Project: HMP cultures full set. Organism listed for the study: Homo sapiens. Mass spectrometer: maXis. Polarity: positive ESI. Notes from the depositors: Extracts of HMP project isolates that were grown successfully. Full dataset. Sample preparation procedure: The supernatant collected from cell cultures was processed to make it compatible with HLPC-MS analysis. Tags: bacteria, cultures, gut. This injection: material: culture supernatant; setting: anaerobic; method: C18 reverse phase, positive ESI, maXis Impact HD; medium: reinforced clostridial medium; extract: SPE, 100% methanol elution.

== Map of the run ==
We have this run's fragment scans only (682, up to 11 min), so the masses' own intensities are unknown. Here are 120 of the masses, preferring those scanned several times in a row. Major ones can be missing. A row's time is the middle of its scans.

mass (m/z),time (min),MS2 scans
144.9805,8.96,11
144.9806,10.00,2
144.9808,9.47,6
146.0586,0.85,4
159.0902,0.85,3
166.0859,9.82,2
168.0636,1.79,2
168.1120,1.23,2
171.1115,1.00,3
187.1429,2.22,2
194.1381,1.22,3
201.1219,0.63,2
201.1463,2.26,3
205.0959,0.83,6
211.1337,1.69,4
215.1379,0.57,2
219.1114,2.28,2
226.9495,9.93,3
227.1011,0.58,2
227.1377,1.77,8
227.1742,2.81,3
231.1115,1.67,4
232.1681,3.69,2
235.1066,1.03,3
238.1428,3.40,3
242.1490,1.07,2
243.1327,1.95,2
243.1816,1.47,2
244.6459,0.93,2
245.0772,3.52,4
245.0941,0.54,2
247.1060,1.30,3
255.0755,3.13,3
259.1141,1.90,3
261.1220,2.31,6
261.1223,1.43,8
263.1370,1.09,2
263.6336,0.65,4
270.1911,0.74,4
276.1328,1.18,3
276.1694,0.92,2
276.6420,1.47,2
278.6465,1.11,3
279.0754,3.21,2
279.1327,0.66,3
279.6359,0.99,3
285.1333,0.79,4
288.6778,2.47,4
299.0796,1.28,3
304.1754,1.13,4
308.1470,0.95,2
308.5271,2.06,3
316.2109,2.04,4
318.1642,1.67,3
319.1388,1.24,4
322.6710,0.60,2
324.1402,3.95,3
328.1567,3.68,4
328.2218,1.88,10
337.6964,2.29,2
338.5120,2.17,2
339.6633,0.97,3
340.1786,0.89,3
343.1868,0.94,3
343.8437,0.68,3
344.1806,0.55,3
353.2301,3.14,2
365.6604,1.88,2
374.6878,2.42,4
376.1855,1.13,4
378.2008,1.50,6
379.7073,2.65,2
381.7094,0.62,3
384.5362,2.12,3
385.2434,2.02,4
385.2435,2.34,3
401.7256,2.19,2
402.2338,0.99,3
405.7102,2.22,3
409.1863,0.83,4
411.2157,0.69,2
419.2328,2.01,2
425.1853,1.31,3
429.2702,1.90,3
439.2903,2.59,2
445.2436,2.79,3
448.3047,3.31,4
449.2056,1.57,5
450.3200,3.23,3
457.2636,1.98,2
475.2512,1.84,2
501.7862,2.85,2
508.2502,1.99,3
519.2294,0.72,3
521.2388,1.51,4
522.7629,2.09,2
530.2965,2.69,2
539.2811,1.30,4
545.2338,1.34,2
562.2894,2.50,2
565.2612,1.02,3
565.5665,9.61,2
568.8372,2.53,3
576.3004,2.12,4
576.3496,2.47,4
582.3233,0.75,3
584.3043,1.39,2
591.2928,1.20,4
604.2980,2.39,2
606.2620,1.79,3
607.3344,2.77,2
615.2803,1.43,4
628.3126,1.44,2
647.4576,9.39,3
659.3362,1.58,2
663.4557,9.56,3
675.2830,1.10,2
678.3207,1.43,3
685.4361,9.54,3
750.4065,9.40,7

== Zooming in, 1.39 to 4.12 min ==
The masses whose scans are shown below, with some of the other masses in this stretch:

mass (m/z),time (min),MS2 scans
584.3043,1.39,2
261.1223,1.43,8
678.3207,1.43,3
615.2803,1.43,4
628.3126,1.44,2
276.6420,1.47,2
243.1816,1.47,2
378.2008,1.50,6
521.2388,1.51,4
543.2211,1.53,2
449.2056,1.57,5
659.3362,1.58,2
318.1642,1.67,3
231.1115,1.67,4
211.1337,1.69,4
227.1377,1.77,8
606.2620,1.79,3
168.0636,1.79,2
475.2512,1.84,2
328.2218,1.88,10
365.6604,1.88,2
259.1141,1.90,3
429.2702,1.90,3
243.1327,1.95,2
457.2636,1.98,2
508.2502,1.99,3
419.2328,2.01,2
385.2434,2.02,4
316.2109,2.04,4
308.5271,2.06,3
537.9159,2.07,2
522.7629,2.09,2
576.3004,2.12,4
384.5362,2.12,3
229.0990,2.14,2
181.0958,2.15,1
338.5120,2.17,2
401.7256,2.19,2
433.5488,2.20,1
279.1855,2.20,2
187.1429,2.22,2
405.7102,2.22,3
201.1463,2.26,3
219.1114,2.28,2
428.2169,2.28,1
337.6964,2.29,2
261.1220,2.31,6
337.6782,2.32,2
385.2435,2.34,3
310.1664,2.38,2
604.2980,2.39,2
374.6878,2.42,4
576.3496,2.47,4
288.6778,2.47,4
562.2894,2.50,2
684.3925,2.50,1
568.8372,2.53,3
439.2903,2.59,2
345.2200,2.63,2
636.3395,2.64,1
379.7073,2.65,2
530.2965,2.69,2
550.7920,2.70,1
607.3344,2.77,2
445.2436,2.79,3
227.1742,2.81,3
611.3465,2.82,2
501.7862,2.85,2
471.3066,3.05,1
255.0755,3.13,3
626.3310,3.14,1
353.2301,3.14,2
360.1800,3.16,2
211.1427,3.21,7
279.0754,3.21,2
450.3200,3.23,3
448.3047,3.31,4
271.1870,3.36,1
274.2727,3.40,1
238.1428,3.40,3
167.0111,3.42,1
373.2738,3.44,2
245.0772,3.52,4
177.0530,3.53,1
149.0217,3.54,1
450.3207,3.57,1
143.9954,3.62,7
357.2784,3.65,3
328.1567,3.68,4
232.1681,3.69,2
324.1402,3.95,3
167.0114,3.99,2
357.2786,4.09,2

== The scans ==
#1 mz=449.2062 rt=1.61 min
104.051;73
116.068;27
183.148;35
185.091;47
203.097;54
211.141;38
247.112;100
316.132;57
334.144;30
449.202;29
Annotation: Ion C18H33N4O7S+, likely [M+H]+ of C18H32N4O7S; structure open.
Ranked candidates for C18H32N4O7S [M+H]+: CSCCC(NC(=O)C(NC(=O)C(N)C(C)O)C(C)O)C(=O)N1CCCC1C(=O)O, p=0.40; not listed, p=0.60
Peak assignments: 449.202 C18H33N4O7S+ precursor; 316.132 C13H22N3O4S+; 247.112 C10H19N2O3S+; 211.141 C6H19N4O4+; 185.091 C8H13N2O3+; 183.148 C10H19N2O+; 104.051 C4H10NS+

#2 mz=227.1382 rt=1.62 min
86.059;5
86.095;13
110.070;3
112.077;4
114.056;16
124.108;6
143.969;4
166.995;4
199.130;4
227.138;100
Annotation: The ion is C11H19N2O3+. A better scan would help confirm this.

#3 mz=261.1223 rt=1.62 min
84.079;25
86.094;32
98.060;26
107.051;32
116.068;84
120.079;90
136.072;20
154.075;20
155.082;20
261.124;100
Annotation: Ion formula probably C14H17N2O3+.

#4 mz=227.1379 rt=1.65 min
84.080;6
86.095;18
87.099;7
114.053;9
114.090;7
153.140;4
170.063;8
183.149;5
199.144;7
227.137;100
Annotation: The ion is C11H19N2O3+. A better scan would help confirm this.

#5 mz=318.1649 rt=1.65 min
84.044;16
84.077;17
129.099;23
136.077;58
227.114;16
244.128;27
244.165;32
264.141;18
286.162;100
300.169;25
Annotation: Ion formula probably C13H24N3O6+. A better scan would help confirm this.

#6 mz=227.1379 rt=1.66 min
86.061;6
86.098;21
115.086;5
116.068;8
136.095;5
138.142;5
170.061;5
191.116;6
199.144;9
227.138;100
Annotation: The ion is C11H19N2O3+. A better scan would help confirm this.

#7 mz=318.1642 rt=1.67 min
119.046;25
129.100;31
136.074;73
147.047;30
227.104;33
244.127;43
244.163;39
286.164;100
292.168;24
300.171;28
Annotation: Ion formula probably C13H24N3O6+. A better scan would help confirm this.

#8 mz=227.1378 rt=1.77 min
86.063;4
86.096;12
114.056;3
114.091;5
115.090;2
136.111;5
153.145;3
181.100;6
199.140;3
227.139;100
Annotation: Ion formula probably C11H19N2O3+.

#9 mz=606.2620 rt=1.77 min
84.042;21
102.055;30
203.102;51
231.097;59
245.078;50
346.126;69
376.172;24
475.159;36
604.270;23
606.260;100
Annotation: Ion C24H40N5O13+, likely [M+H]+ of C24H39N5O13; structure open. A better scan would help confirm this.
Peak assignments: 606.260 C24H40N5O13+ precursor; 475.159 C22H25N3O9+•; 346.126 C15H22O9+•; 231.097 C9H15N2O5+; 203.102 C8H15N2O4+; 102.055 C4H8NO2+

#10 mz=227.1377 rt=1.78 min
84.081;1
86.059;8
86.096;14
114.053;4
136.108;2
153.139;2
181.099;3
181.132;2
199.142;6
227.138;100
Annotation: Ion C11H19N2O3+, likely [M+H]+ of C11H18N2O3; structure open. Class: Carboxylic acids and derivatives.
Ranked candidates for C11H18N2O3 [M+H]+: CCC(C)C1NC(=O)C2CC(O)CN2C1=O, p=0.08; cyclo(L-Leu-L-4-Hyp), CC(C)CC1NC(=O)C2CC(O)CN2C1=O, p=0.06; not listed, p=0.86
Peak assignments: 227.138 C11H19N2O3+ precursor; 199.142 C10H19N2O2+; 181.132 C10H17N2O+; 153.139 C9H17N2+; 86.096 C5H12N+; 86.059 C4H8NO+; 84.081 C5H10N+

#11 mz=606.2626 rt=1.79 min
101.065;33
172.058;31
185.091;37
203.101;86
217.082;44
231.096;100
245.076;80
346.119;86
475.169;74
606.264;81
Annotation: Ion C24H40N5O13+, likely [M+H]+ of C24H39N5O13; structure open. A better scan would help confirm this.
Peak assignments: 606.264 C24H40N5O13+ precursor; 346.119 C8H20N5O10+; 245.076 C9H13N2O6+; 231.096 C9H15N2O5+; 217.082 C8H13N2O5+; 203.101 C8H15N2O4+; 185.091 C8H13N2O3+; 172.058 C5H8N4O3+•

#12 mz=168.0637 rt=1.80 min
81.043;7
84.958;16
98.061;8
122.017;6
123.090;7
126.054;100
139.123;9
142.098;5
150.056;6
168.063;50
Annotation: Mass differences fit C2H2O to 126.054. By mass alone: 98.061 C5H8NO+.

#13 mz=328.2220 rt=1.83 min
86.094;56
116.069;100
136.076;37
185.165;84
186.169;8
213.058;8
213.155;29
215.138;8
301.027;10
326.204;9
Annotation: Ion C16H30N3O4+, likely [M+H]+ of C16H29N3O4; structure open. Much of the strong signal is not assigned to this ion.

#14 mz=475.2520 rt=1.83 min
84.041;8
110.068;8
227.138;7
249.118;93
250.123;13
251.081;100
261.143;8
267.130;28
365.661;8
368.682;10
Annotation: Appears at about the same time as scan 10, and together they fit one molecule, C11H18N2O3, as [M+H]+ there and [2M+Na]+ here. The ion is then C22H36N4NaO6+.
Peak assignments: 227.138 C11H19N2O3+; 110.068 C3H9N3Na+; 84.041 C2H7NNaO+

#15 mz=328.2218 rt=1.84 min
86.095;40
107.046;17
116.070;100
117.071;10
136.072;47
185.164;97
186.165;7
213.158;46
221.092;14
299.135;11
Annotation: Ion C16H30N3O4+, likely [M+H]+ of C16H29N3O4; structure open. Class: Carboxylic acids and derivatives.
Ranked candidates for C16H29N3O4 [M+H]+: Val-Leu-Pro, CC(C)CC(NC(=O)C(N)C(C)C)C(=O)N1CCCC1C(=O)O, p=0.29; Val-Ile-Pro, CCC(C)C(NC(=O)C(N)C(C)C)C(=O)N1CCCC1C(=O)O, p=0.14; Ile-Val-Pro, CCC(C)C(N)C(=O)NC(C(=O)N1CCCC1C(=O)O)C(C)C, p=0.06; Leu-Val-Pro, CC(C)CC(N)C(=O)NC(C(=O)N1CCCC1C(=O)O)C(C)C, p=0.05; not listed, p=0.46
Peak assignments: 213.158 C11H21N2O2+; 185.164 C10H21N2O+; 116.070 C5H10NO2+; 107.046 C5H5N3+•; 86.095 C5H12N+

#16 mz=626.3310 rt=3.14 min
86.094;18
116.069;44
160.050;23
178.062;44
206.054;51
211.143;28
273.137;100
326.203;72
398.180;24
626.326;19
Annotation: Ion C31H44N7O7+, likely [M+H]+ of C31H43N7O7; structure open. Class: Carboxylic acids and derivatives.
Peak assignments: 626.326 C31H44N7O7+ precursor; 326.203 C11H28N5O6+; 273.137 C19H17N2+; 211.143 C11H19N2O2+; 206.054 C9H8N3O3+; 178.062 C8H8N3O2+; 160.050 C8H6N3O+; 116.069 C5H10NO2+

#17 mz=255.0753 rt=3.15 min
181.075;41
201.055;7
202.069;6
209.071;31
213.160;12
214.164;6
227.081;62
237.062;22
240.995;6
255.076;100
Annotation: Ion C14H11N2O3+, likely [M+H]+ of C14H10N2O3; structure open.
Peak assignments: 255.076 C14H11N2O3+ precursor; 227.081 C13H11N2O2+; 209.071 C13H9N2O+; 201.055 C12H9O3+; 181.075 C12H9N2+

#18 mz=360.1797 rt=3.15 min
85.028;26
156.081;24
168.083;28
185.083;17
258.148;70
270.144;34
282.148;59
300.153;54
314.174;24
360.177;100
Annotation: Ion formula probably C20H26NO5+.
Peak assignments: 360.177 C20H26NO5+ precursor; 314.174 C19H24NO3+; 282.148 C18H20NO2+; 270.144 C14H22O5+•; 258.148 C16H20NO2+; 185.083 C12H11NO+•; 156.081 C11H10N+; 85.028 C4H5O2+

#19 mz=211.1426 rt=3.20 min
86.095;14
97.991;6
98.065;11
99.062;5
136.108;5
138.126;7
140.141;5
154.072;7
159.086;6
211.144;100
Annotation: The ion is C11H19N2O2+. A better scan would help confirm this.

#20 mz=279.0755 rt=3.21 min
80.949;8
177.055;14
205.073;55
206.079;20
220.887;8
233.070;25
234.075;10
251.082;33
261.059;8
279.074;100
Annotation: Ion C16H11N2O3+, likely [M+H]+ of C16H10N2O3; structure open.

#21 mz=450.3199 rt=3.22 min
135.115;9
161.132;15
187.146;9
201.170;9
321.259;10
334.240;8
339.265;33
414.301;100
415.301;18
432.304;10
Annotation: [M+H]+ of C26H43NO5; a weak lead is glycodeoxycholic acid, CC(CCC(=O)NCC(=O)O)C1CCC2C3CCC4CC(O)CCC4(C)C3CC(O)C12C or something close to it. Class: Steroids and steroid derivatives.
Ranked candidates for C26H43NO5 [M+H]+: glycodeoxycholic acid, CC(CCC(=O)NCC(=O)O)C1CCC2C3CCC4CC(O)CCC4(C)C3CC(O)C12C, p=0.36; Glycohyodeoxycholic acid, CC(CCC(=O)NCC(=O)O)C1CCC2C3CC(O)C4CC(O)CCC4(C)C3CCC12C, p=0.04; not listed, p=0.60
Peak assignments: 414.301 C26H40NO3+; 339.265 C24H35O+; 321.259 C24H33+; 187.146 C14H19+; 161.132 C12H17+

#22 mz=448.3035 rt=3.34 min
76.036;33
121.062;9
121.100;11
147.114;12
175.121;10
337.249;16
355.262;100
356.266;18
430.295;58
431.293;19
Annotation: Ion C26H42NO5+, likely [M+H]+ of C26H41NO5; structure open. Class: Steroids and steroid derivatives.
Ranked candidates: 7-oxo-glycolithocholate, CC(CCC(=O)NCC(=O)O)C1CCC2C3C(=O)CC4CC(O)CCC4(C)C3CCC12C as [M+H]+, p=0.10; CC(CCC(=O)NCC(=O)O)C1CCC2C3CC(=O)C4CC(O)CCC4(C)C3CCC12C as [M+H]+ (in silico), p=0.05; glycohyocholic acid, CC(CCC(=O)NCC(=O)O)C1CCC2C3C(O)C(O)C4CC(O)CCC4(C)C3CCC12C as [M+H-H2O]+, p=0.05; not listed, p=0.80
Peak assignments: 430.295 C26H40NO4+; 355.262 C24H35O2+; 337.249 C24H33O+; 121.100 C9H13+

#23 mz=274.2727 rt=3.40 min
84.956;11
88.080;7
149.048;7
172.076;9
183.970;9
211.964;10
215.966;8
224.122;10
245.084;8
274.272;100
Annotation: The ion is C16H36NO2+. A better scan would help confirm this.

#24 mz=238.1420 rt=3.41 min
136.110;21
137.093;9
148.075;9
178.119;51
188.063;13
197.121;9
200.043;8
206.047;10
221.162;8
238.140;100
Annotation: Mass differences fit C2H4O2 to 178.119.

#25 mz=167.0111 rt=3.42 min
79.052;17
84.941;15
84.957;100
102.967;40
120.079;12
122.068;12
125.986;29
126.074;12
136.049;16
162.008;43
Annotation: Reads as inorganic or metal-containing ion.

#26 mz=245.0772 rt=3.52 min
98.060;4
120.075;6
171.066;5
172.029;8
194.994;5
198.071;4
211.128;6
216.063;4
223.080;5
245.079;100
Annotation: Ion formula probably C12H14NaO4+. A better scan would help confirm this.

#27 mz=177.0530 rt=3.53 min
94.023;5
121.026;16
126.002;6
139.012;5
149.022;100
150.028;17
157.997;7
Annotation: Ion formula probably C10H9O3+. A better scan would help confirm this.
Ranked candidates for C10H10O4 [M+H-H2O]+: Monoethyl phthalate, CCOC(=O)c1ccccc1C(=O)O, p=0.48; not listed, p=0.52
Peak assignments: 149.022 C8H5O3+

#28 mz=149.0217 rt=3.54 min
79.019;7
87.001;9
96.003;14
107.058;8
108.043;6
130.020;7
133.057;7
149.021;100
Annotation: Ion formula probably C6H6NaO3+. Another ion of the same compound would help confirm this.

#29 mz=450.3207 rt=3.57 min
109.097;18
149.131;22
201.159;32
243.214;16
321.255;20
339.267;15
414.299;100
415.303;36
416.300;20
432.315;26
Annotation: Ion C26H44NO5+, likely [M+H]+ of C26H43NO5; structure open. Much of the strong signal is not assigned to this ion.

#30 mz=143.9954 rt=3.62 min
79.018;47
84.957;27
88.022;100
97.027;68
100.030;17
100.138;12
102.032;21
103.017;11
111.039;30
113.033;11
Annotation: No annotation.

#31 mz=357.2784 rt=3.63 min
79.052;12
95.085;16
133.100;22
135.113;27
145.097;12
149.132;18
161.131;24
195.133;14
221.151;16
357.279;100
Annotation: Ion formula probably C24H37O2+.

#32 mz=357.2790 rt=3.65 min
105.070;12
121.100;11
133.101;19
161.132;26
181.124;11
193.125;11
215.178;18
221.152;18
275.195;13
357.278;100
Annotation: The ion is C24H37O2+.

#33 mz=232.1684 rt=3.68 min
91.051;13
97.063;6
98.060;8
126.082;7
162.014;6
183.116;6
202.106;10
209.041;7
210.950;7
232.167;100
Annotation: Ion formula probably C15H22NO+. A better scan would help confirm this.

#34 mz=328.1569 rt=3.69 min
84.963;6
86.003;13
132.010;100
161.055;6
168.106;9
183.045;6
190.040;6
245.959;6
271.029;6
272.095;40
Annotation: Mass differences fit C4H8 to 272.095.

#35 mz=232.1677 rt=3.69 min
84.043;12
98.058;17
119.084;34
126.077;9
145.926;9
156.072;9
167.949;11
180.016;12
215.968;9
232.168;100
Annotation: The ion is C15H22NO+. A better scan would help confirm this.

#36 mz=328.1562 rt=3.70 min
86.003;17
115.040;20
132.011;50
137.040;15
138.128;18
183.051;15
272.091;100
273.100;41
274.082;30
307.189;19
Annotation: Mass differences fit C4H8 to 272.091. By mass alone: 138.128 C9H16N+.

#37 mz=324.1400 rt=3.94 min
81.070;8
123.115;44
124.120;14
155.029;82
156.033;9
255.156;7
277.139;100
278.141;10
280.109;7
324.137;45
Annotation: Ion formula probably C14H23NNaO6+. A better scan would help confirm this.

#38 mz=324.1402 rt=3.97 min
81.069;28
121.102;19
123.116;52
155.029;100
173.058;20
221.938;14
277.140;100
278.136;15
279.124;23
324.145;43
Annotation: Ion formula probably C17H20F2NO3+.
Ranked candidates for C17H19F2NO3 [M+H]+: O=C(O)C1CC2CCCCC2N1C(=O)c1cccc(C(F)F)c1, p=0.15; Cc1cc(C(=O)N2C(C(=O)O)CC3CCCCC32)c(F)cc1F, p=0.03; not listed, p=0.82
Peak assignments: 279.124 C15H18FNO3+•; 278.136 C16H18F2NO+; 173.058 C11H9O2+; 123.116 C9H15+; 81.069 C6H9+

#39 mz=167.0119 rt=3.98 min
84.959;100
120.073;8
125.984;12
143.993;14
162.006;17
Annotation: Reads as inorganic or metal-containing ion.

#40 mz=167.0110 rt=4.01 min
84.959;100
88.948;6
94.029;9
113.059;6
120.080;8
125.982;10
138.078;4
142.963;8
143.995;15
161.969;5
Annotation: Reads as inorganic or metal-containing ion.

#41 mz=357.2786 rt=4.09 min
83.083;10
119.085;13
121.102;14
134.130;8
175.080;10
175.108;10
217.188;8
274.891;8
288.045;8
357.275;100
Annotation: The ion is C24H37O2+.

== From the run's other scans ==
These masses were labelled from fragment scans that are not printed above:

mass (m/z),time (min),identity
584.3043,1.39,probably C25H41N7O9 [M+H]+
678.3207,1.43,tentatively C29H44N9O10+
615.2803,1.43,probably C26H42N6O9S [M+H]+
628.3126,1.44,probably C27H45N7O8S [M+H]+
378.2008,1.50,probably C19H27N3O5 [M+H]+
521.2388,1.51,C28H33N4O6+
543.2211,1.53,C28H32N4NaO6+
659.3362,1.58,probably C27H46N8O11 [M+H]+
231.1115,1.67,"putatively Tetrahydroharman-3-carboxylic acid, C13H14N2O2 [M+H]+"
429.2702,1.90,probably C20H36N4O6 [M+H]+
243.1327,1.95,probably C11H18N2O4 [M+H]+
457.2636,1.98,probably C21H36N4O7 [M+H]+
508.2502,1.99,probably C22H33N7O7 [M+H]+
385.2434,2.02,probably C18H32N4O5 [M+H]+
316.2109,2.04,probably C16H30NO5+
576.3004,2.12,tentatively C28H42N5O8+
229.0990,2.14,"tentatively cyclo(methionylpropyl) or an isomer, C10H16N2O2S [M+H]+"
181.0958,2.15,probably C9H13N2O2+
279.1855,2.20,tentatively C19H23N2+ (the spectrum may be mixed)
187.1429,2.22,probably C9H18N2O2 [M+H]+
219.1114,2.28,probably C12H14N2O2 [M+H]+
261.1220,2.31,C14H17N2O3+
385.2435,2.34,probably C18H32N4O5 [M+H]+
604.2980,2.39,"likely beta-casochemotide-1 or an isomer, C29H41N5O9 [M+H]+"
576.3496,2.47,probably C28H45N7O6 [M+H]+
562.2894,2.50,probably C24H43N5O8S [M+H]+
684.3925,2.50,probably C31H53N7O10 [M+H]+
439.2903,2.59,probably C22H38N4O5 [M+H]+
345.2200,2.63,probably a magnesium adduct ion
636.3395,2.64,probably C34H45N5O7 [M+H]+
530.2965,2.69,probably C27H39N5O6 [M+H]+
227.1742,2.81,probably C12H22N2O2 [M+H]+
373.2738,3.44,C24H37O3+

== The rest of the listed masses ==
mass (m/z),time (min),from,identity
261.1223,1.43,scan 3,tentatively C14H17N2O3+
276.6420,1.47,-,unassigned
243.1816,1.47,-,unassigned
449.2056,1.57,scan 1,probably C18H32N4O7S [M+H]+
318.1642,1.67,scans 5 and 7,tentatively C13H24N3O6+
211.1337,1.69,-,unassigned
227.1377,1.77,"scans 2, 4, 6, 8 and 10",probably C11H18N2O3 [M+H]+
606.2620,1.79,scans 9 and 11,probably C24H39N5O13 [M+H]+
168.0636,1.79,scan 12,unassigned
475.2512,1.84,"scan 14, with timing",probably [2M+Na]+ of the molecule that gives 227.1377 (C11H18N2O3)
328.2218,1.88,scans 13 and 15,probably C16H29N3O4 [M+H]+ (the spectrum may be mixed)
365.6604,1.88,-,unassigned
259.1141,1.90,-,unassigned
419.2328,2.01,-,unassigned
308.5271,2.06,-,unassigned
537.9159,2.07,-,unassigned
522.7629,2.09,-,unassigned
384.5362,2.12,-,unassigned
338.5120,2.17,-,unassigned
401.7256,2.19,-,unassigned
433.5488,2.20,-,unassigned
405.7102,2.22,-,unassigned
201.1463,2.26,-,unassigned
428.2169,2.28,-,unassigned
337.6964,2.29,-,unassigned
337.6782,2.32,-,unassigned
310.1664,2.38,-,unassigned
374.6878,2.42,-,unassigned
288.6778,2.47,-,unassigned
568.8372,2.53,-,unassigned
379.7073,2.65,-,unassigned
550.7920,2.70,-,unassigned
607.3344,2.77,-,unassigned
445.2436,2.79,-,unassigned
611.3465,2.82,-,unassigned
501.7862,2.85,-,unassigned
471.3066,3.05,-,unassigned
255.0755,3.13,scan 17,probably C14H10N2O3 [M+H]+
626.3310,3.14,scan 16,probably C31H43N7O7 [M+H]+
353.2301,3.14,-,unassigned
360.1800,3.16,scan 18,tentatively C20H26NO5+
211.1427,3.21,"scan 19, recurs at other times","probably C11H19N2O2+ (perhaps background, or a peak's tail)"
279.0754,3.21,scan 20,probably C16H10N2O3 [M+H]+
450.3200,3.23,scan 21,"tentatively glycodeoxycholic acid or an isomer, C26H43NO5 [M+H]+"
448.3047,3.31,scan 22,probably C26H41NO5 [M+H]+
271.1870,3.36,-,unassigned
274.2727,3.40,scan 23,probably C16H36NO2+
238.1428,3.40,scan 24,unassigned
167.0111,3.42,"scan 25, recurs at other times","probably an inorganic or metal-containing ion (perhaps background, or a peak's tail)"
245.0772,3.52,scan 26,tentatively C12H14NaO4+
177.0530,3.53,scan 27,tentatively C10H9O3+
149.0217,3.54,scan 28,tentatively C6H6NaO3+
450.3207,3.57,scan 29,probably C26H43NO5 [M+H]+ (the spectrum may be mixed)
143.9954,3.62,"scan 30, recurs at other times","unassigned (perhaps background, or a peak's tail)"
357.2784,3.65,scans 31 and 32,tentatively C24H37O2+
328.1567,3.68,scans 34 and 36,unassigned
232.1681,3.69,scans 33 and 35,tentatively C15H22NO+
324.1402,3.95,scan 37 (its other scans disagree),tentatively C14H23NNaO6+
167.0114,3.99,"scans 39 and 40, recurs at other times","probably an inorganic or metal-containing ion (perhaps background, or a peak's tail)"
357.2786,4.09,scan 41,probably C24H37O2+

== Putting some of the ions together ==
- At 1.77 min, 2 masses probably come from one molecule, C11H18N2O3: 227.1377 [M+H]+ and 475.2512 [2M+Na]+.